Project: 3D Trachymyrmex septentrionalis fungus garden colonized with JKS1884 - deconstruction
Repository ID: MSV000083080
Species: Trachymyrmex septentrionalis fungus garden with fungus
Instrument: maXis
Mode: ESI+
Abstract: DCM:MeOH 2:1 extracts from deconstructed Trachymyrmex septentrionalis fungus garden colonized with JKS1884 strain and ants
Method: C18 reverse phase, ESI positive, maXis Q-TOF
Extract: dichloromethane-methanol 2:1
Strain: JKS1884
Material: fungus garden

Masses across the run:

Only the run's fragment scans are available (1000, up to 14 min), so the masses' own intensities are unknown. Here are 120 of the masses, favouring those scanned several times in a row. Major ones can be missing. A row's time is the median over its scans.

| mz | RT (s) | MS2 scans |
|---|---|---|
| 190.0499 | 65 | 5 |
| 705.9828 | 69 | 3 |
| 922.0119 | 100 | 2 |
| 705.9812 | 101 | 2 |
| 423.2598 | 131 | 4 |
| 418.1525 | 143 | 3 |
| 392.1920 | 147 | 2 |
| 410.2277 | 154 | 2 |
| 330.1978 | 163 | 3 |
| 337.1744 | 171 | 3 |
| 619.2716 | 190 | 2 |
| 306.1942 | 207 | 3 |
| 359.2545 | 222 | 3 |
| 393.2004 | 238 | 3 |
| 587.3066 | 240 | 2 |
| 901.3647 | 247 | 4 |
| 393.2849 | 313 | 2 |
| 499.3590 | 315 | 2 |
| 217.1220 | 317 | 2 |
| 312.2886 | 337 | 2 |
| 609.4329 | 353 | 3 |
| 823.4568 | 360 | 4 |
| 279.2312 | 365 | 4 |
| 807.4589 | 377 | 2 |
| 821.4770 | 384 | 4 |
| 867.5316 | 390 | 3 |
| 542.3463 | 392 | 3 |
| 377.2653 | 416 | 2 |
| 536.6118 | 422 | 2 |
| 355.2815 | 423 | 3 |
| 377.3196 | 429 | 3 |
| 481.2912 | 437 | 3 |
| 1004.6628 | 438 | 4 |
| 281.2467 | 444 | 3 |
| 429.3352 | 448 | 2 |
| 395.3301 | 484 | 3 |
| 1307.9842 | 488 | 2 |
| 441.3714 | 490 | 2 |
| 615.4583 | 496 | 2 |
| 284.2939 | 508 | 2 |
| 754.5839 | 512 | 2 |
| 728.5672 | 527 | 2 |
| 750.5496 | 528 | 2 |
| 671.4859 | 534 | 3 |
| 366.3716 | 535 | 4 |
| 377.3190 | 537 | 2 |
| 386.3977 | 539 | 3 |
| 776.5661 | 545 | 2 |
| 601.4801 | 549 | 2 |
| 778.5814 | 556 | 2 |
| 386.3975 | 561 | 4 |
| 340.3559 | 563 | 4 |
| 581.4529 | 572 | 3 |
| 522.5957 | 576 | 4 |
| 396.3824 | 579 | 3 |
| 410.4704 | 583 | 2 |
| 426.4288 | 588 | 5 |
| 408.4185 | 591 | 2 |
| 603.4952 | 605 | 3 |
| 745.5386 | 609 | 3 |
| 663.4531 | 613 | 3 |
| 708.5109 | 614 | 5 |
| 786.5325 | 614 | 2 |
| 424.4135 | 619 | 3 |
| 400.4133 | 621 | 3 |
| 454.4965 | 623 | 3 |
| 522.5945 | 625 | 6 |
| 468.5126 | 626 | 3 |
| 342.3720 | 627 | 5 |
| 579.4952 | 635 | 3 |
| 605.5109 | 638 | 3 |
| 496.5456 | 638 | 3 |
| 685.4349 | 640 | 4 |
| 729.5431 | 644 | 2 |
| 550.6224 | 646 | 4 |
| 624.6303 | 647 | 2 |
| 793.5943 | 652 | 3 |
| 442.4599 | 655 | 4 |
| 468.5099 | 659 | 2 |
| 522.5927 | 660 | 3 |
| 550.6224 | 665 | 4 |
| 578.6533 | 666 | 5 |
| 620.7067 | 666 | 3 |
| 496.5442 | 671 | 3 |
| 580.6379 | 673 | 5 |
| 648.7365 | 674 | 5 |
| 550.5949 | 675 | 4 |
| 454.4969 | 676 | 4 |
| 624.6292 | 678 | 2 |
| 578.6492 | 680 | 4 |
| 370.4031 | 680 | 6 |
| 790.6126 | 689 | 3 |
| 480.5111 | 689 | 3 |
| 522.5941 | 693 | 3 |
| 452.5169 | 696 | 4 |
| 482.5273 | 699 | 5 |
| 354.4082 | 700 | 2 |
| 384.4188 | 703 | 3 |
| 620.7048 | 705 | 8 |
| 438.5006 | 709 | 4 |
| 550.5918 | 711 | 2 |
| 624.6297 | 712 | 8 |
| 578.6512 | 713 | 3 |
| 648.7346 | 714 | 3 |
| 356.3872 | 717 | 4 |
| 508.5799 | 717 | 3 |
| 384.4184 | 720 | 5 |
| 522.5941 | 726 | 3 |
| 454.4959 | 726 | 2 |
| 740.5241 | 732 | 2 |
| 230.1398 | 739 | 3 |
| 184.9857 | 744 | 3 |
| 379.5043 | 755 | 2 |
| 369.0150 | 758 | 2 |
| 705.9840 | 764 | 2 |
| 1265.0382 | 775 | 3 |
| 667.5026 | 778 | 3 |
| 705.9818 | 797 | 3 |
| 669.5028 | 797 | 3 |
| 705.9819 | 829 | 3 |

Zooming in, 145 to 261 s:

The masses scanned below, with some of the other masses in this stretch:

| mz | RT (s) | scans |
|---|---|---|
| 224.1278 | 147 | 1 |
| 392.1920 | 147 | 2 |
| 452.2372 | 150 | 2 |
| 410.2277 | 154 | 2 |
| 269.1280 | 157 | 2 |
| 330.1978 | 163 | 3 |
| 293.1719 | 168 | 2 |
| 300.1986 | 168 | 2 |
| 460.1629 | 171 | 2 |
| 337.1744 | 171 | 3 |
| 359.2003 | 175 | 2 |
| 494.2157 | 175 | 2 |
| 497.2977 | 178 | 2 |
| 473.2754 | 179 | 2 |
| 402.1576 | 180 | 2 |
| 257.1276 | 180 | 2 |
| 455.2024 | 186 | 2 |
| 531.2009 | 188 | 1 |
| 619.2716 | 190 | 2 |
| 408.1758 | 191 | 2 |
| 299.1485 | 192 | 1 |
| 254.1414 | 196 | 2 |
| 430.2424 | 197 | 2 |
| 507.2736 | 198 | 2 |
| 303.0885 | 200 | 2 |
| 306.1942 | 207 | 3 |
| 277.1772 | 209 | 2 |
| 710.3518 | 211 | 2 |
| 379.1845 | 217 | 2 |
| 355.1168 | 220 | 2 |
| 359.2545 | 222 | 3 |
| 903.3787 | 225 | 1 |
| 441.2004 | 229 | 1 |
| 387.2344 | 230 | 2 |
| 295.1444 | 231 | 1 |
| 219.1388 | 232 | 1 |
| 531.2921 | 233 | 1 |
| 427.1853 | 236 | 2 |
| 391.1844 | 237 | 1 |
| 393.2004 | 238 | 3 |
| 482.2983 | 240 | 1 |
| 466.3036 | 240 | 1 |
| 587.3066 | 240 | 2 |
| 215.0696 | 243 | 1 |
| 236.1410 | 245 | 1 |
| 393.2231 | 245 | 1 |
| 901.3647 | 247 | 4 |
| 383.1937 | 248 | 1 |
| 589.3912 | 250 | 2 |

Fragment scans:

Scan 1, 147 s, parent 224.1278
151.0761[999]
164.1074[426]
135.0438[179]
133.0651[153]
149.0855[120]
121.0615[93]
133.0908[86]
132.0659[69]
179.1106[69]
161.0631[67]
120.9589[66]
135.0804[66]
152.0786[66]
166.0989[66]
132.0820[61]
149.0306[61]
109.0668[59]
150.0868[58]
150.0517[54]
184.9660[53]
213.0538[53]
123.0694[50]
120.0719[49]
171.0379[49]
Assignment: Ion formula C12H18NO3+; adduct and structure open.
Annotated peaks:
m/z 164.1074 C10H14NO+ (C2H4O2 lost)
m/z 151.0761 C9H11O2+ (C3H7NO lost)
m/z 135.0804 C9H11O+ (C3H7NO2 lost)
m/z 135.0438 C8H7O2+ (C4H11NO lost)
m/z 133.0651 C9H9O+ (C3H9NO2 lost)
m/z 132.0659 C5H10NO3+ (C7H8 lost)

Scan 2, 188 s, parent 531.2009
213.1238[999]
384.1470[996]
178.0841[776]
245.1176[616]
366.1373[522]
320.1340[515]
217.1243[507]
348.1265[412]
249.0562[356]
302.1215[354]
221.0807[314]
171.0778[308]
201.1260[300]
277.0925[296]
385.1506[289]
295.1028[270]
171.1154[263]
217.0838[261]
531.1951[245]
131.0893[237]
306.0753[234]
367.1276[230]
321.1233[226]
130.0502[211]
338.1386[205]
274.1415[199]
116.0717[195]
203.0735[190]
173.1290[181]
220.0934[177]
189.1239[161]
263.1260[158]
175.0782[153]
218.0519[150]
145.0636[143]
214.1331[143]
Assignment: Small ions: 130.0502 C5H8NO3+. Formula: undetermined. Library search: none.

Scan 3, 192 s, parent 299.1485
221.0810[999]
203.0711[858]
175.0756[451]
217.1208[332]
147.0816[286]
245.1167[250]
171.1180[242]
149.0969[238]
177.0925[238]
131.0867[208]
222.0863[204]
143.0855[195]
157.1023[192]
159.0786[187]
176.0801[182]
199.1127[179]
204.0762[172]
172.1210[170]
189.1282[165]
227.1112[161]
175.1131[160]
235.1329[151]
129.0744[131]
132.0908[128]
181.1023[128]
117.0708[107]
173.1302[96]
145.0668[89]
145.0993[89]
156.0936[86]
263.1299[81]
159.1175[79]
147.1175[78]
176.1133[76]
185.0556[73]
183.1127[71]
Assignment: Best ion formula, uncertain: C15H23O6+. Another ion of the same compound would help confirm this.
Annotated peaks:
m/z 245.1167 C15H17O3+ (3 H2O lost)
m/z 235.1329 C14H19O3+ (CH2O2 + H2O lost)
m/z 221.0810 C12H13O4+
m/z 203.0711 C12H11O3+
m/z 199.1127 C14H15O+
m/z 189.1282 C13H17O+ (C2H6O5 lost)
m/z 181.1023 C14H13+
m/z 171.1180 C13H15+
m/z 159.1175 C12H15+ (C3H8O6 lost)
m/z 157.1023 C12H13+
m/z 149.0969 C10H13O+ (C5H10O5 lost)
m/z 147.1175 C11H15+ (C4H8O6 lost)
m/z 147.0816 C10H11O+ (C5H12O5 lost)
m/z 143.0855 C11H11+
m/z 117.0708 C9H9+ (C6H14O6 lost)

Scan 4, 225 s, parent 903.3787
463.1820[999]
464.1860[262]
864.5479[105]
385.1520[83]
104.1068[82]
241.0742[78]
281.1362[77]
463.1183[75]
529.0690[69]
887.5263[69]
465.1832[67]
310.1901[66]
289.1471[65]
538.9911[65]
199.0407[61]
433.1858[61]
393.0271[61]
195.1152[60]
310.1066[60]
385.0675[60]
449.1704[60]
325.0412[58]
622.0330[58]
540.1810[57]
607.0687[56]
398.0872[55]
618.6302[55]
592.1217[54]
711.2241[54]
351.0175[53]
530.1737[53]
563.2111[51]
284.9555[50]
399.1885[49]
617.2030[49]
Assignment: Best ion formula, uncertain: C50H48N12NaO4+.
Annotated peaks:
m/z 241.0742 C15H10N2Na+
m/z 104.1068 C5H14NO+

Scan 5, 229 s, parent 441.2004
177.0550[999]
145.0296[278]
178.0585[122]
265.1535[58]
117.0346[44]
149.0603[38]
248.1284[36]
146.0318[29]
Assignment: C24H28N2O6, [M+H]+: Diferuloyl putrescine or an isomer (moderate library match). COc1cc(C=CC(=O)NCCCCNC(=O)C=Cc2ccc(O)c(OC)c2)ccc1O.
Annotated peaks:
m/z 248.1284 C14H18NO3+ (C10H11NO3 lost)
m/z 177.0550 C10H9O3+
m/z 149.0603 C9H9O2+
m/z 117.0346 C8H5O+

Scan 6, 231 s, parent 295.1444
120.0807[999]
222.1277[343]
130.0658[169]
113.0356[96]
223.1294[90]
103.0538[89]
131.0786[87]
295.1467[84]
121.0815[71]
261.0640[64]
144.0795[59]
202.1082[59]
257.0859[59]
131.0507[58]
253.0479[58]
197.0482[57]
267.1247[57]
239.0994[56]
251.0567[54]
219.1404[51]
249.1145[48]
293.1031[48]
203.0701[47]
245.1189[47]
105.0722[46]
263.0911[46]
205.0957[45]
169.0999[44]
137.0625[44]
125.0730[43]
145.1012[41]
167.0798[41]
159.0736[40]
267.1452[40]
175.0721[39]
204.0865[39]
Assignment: Best ion formula, uncertain: C18H19N2O2+.
Annotated peaks:
m/z 295.1467 precursor
m/z 222.1277 C16H16N+ (C2H3NO2 lost)
m/z 145.1012 C11H13+ (C7H6N2O2 lost)
m/z 130.0658 C9H8N+ (C9H11NO2 lost)
m/z 120.0807 C8H10N+ (C10H9NO2 lost)
m/z 113.0356 C4H5N2O2+ (C14H14 lost)
m/z 103.0538 C8H7+ (C10H12N2O2 lost)

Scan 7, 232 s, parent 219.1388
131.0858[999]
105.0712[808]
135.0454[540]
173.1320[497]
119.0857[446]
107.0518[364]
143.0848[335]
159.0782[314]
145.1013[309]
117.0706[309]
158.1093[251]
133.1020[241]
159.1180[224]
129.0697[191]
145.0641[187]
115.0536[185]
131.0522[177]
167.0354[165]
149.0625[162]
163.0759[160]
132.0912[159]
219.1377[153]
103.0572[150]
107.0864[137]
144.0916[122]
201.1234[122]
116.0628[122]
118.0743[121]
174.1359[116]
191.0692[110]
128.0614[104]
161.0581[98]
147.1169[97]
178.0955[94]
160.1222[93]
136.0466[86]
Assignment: C14H19O2+; most likely C14H18O2 as [M+H]+. No structure assigned.
Annotated peaks:
m/z 219.1377 precursor
m/z 173.1320 C13H17+ (CH2O2 lost)
m/z 163.0759 C10H11O2+ (C4H8 lost)
m/z 159.1180 C12H15+ (C2H4O2 lost)
m/z 158.1093 C12H14+•
m/z 147.1169 C11H15+ (C3H4O2 lost)
m/z 145.1013 C11H13+ (C3H6O2 lost)
m/z 145.0641 C10H9O+ (C4H10O lost)
m/z 143.0848 C11H11+ (C3H8O2 lost)
m/z 133.1020 C10H13+ (C4H6O2 lost)
m/z 131.0858 C10H11+ (C4H8O2 lost)
m/z 129.0697 C10H9+ (C4H10O2 lost)
m/z 128.0614 C10H8+•
m/z 119.0857 C9H11+ (C5H8O2 lost)
m/z 117.0706 C9H9+ (C5H10O2 lost)
m/z 116.0628 C9H8+•
m/z 115.0536 C9H7+ (C5H12O2 lost)
m/z 107.0864 C8H11+ (C6H8O2 lost)

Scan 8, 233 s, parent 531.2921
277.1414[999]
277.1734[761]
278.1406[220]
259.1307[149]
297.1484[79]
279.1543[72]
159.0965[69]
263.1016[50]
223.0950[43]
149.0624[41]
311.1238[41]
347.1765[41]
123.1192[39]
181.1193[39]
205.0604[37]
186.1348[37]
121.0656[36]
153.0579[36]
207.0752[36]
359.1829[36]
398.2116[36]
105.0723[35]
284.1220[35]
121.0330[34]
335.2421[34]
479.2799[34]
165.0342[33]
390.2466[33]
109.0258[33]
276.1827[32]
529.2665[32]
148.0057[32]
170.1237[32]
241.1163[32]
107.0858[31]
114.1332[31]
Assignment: Ion formula C28H44NaO8+; adduct and structure open. This scan alone may not settle the call.
Annotated peaks:
m/z 277.1414 C14H22NaO4+
m/z 259.1307 C14H20NaO3+
m/z 223.0950 C10H16NaO4+

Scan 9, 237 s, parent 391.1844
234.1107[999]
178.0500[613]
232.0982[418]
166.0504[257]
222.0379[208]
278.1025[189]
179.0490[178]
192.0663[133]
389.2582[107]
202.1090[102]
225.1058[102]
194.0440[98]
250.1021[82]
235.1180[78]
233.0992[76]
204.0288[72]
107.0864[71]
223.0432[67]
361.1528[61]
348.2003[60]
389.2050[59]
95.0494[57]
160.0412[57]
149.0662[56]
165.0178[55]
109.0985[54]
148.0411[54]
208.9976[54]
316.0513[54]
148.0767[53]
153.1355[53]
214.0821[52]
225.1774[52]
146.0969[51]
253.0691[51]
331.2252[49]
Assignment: Small ions: 146.0969 C10H12N+, 107.0864 C8H11+, 95.0494 C6H7O+. Formula: undetermined. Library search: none.

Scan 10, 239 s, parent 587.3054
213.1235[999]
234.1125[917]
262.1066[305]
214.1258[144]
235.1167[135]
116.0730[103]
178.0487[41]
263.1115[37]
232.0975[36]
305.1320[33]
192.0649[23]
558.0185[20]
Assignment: Best ion formula, uncertain: C30H43N4O8+. Another ion of the same compound would help confirm this.
Annotated peaks:
m/z 234.1125 C13H16NO3+
m/z 213.1235 C10H17N2O3+

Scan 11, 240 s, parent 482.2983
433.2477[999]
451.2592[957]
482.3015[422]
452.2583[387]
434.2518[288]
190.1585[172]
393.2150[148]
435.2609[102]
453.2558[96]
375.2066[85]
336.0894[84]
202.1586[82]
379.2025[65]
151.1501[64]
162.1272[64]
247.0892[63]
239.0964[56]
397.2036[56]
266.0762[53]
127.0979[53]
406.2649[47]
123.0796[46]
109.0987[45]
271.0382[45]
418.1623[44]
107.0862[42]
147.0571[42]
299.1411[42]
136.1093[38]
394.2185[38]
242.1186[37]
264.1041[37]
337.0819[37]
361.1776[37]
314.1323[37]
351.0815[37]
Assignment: Best ion formula, uncertain: C28H40N3O4+.
Annotated peaks:
m/z 482.3015 precursor
m/z 451.2592 C27H35N2O4+ (CH5N lost)
m/z 433.2477 C27H33N2O3+
m/z 379.2025 C23H27N2O3+ (C5H13NO lost)
m/z 299.1411 C17H19N2O3+ (C11H21NO lost)
m/z 202.1586 C14H20N+
m/z 190.1585 C13H20N+
m/z 162.1272 C11H16N+
m/z 107.0862 C8H11+
Chance of each structure for C28H39N3O4 [M+H]+:
Citrinadin B, CNC12CN3C(C)CCCC3CC1(O)C(C)(C)C1(C2)C(=O)Nc2c(C(=O)C3OC3(C)C)cccc21 0.34
not listed 0.66

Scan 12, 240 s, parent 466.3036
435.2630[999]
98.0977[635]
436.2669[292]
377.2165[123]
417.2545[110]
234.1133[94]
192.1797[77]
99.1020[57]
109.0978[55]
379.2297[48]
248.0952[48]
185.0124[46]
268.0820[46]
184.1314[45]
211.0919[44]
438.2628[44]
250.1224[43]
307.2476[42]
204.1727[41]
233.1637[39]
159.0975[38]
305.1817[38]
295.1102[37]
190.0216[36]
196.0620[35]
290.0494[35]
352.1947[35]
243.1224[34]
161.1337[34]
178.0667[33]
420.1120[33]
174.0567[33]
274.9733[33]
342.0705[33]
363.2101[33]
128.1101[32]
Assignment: C28H40N3O3+; most likely C28H39N3O3 as [M+H]+. No structure assigned.
Annotated peaks:
m/z 435.2630 C27H35N2O3+ (CH5N lost)
m/z 417.2545 C27H33N2O2+
m/z 250.1224 C17H16NO+
m/z 234.1133 C13H16NO3+
Chance of each structure for C28H39N3O3 [M+H]+:
Deoxycitrinadin B, CNC12CN3C(C)CCCC3CC1C(C)(C)C1(C2)C(=O)Nc2c(C(=O)C3OC3(C)C)cccc21 0.51
CNC12CN3C(C)CC(O)CC3CC1(O)C(C)(C)C1(C2)C(=O)Nc2c(C#CC(C)C)cccc21 0.04
not listed 0.45

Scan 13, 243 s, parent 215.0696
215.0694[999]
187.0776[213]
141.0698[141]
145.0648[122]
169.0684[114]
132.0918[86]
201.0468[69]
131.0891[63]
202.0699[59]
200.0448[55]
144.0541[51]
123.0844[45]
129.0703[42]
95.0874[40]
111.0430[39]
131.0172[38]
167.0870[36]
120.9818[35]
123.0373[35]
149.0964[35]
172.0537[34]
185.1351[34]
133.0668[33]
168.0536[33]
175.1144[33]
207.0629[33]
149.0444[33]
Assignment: Best ion formula, uncertain: C13H11O3+.

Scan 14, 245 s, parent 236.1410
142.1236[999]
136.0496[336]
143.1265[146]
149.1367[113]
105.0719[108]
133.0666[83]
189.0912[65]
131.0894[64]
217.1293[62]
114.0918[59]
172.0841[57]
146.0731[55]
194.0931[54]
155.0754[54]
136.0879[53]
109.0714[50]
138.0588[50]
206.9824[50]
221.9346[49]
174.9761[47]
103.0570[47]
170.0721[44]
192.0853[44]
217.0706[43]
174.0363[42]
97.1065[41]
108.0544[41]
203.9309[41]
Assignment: Small ions: 142.1236 C8H16NO+, 114.0918 C6H12NO+. Formula: undetermined. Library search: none.

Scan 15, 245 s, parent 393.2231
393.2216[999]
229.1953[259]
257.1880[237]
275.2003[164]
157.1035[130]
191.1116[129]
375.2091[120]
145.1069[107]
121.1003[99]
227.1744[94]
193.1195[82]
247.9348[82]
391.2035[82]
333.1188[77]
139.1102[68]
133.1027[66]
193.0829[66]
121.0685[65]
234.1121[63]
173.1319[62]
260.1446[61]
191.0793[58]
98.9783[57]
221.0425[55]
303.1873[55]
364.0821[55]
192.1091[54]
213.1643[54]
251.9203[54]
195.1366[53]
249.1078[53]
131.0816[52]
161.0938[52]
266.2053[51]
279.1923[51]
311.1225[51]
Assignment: Small ions: 173.1319 C13H17+, 131.0816 C5H11N2O2+. Formula: undetermined. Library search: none.

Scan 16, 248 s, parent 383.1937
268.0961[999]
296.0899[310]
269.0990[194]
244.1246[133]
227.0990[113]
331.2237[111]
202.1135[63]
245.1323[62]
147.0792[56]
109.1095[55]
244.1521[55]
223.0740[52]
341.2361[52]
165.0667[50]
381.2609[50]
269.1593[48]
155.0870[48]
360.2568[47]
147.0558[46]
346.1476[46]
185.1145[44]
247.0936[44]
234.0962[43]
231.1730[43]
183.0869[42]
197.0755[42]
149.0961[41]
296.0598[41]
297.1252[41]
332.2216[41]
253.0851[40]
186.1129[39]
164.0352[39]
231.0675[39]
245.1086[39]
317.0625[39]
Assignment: Best ion formula, uncertain: C22H27N2O4+. This scan alone may not settle the call.
Annotated peaks:
m/z 297.1252 C17H17N2O3+ (C5H10O lost)
m/z 268.0961 C16H14NO3+ (C6H13NO lost)
m/z 253.0851 C16H13O3+ (C6H14N2O lost)
m/z 245.1323 C19H17+ (C3H10N2O4 lost)
m/z 244.1246 C19H16+•
m/z 165.0667 C8H9N2O2+
m/z 149.0961 C10H13O+
m/z 147.0558 C8H7N2O+

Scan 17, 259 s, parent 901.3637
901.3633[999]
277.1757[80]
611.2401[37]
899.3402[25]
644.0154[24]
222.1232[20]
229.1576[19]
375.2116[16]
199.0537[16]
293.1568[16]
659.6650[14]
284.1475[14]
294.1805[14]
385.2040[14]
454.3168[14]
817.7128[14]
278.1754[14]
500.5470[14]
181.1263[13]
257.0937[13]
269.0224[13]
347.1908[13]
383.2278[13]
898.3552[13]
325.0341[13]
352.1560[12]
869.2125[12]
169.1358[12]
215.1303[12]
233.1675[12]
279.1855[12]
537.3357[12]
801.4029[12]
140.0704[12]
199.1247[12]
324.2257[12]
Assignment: Best ion formula, uncertain: C48H54N4NaO12+. Another ion of the same compound would help confirm this.
Annotated peaks:
m/z 901.3633 precursor
m/z 352.1560 C21H22NO4+
m/z 347.1908 C12H28N4NaO6+
m/z 324.2257 C15H31N3NaO3+
m/z 284.1475 C12H23NNaO5+
m/z 279.1855 C19H23N2+
m/z 278.1754 C16H24NO3+
m/z 277.1757 C12H25N2O5+
m/z 222.1232 C11H16N3O2+
m/z 215.1303 C12H15N4+
m/z 140.0704 C7H10NO2+

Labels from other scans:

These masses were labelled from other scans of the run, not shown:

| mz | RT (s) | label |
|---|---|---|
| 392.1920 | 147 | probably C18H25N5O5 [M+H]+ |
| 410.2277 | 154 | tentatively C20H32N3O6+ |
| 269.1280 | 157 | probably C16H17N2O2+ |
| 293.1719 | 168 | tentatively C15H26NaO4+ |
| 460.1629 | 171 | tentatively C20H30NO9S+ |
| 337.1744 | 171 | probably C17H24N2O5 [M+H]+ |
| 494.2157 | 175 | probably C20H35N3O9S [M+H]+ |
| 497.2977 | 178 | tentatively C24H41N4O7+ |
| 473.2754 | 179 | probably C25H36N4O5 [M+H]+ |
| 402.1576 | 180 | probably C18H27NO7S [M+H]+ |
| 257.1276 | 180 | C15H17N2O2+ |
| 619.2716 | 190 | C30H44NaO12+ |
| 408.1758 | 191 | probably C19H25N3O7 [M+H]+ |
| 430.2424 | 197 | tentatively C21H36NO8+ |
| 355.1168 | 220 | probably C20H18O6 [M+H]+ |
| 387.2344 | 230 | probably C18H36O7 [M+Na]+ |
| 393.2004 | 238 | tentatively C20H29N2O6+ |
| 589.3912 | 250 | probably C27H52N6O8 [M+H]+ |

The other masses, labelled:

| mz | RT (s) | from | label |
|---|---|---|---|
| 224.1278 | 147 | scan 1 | C12H18NO3+ |
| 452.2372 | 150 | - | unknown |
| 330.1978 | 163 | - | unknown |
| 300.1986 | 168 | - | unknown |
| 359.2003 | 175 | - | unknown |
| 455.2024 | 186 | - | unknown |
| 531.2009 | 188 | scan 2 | unknown |
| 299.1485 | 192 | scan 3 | tentatively C15H23O6+ |
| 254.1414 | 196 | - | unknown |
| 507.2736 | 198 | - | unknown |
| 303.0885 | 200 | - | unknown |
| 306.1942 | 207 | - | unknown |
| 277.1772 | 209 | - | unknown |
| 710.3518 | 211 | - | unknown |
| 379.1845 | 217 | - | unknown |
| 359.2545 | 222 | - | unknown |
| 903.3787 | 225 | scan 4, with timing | tentatively C50H48N12NaO4+, though it may just be [2M+Na]+ of the molecule that gives 441.2004 (tentatively Diferuloyl putrescine or an isomer) |
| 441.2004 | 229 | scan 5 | tentatively Diferuloyl putrescine or an isomer, C24H28N2O6 [M+H]+ |
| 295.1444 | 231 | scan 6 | tentatively C18H19N2O2+ |
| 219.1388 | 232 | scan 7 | probably C14H18O2 [M+H]+ |
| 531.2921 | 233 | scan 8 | probably C28H44NaO8+ |
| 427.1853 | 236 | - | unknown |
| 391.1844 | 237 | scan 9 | unknown |
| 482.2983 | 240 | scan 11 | tentatively C28H40N3O4+ |
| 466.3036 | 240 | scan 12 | probably C28H39N3O3 [M+H]+ |
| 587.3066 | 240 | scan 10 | tentatively C30H43N4O8+ |
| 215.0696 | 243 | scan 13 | tentatively C13H11O3+ |
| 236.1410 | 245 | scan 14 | unknown |
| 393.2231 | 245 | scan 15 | unknown |
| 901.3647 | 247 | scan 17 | tentatively C48H54N4NaO12+ |
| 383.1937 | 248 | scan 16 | tentatively C22H27N2O4+ |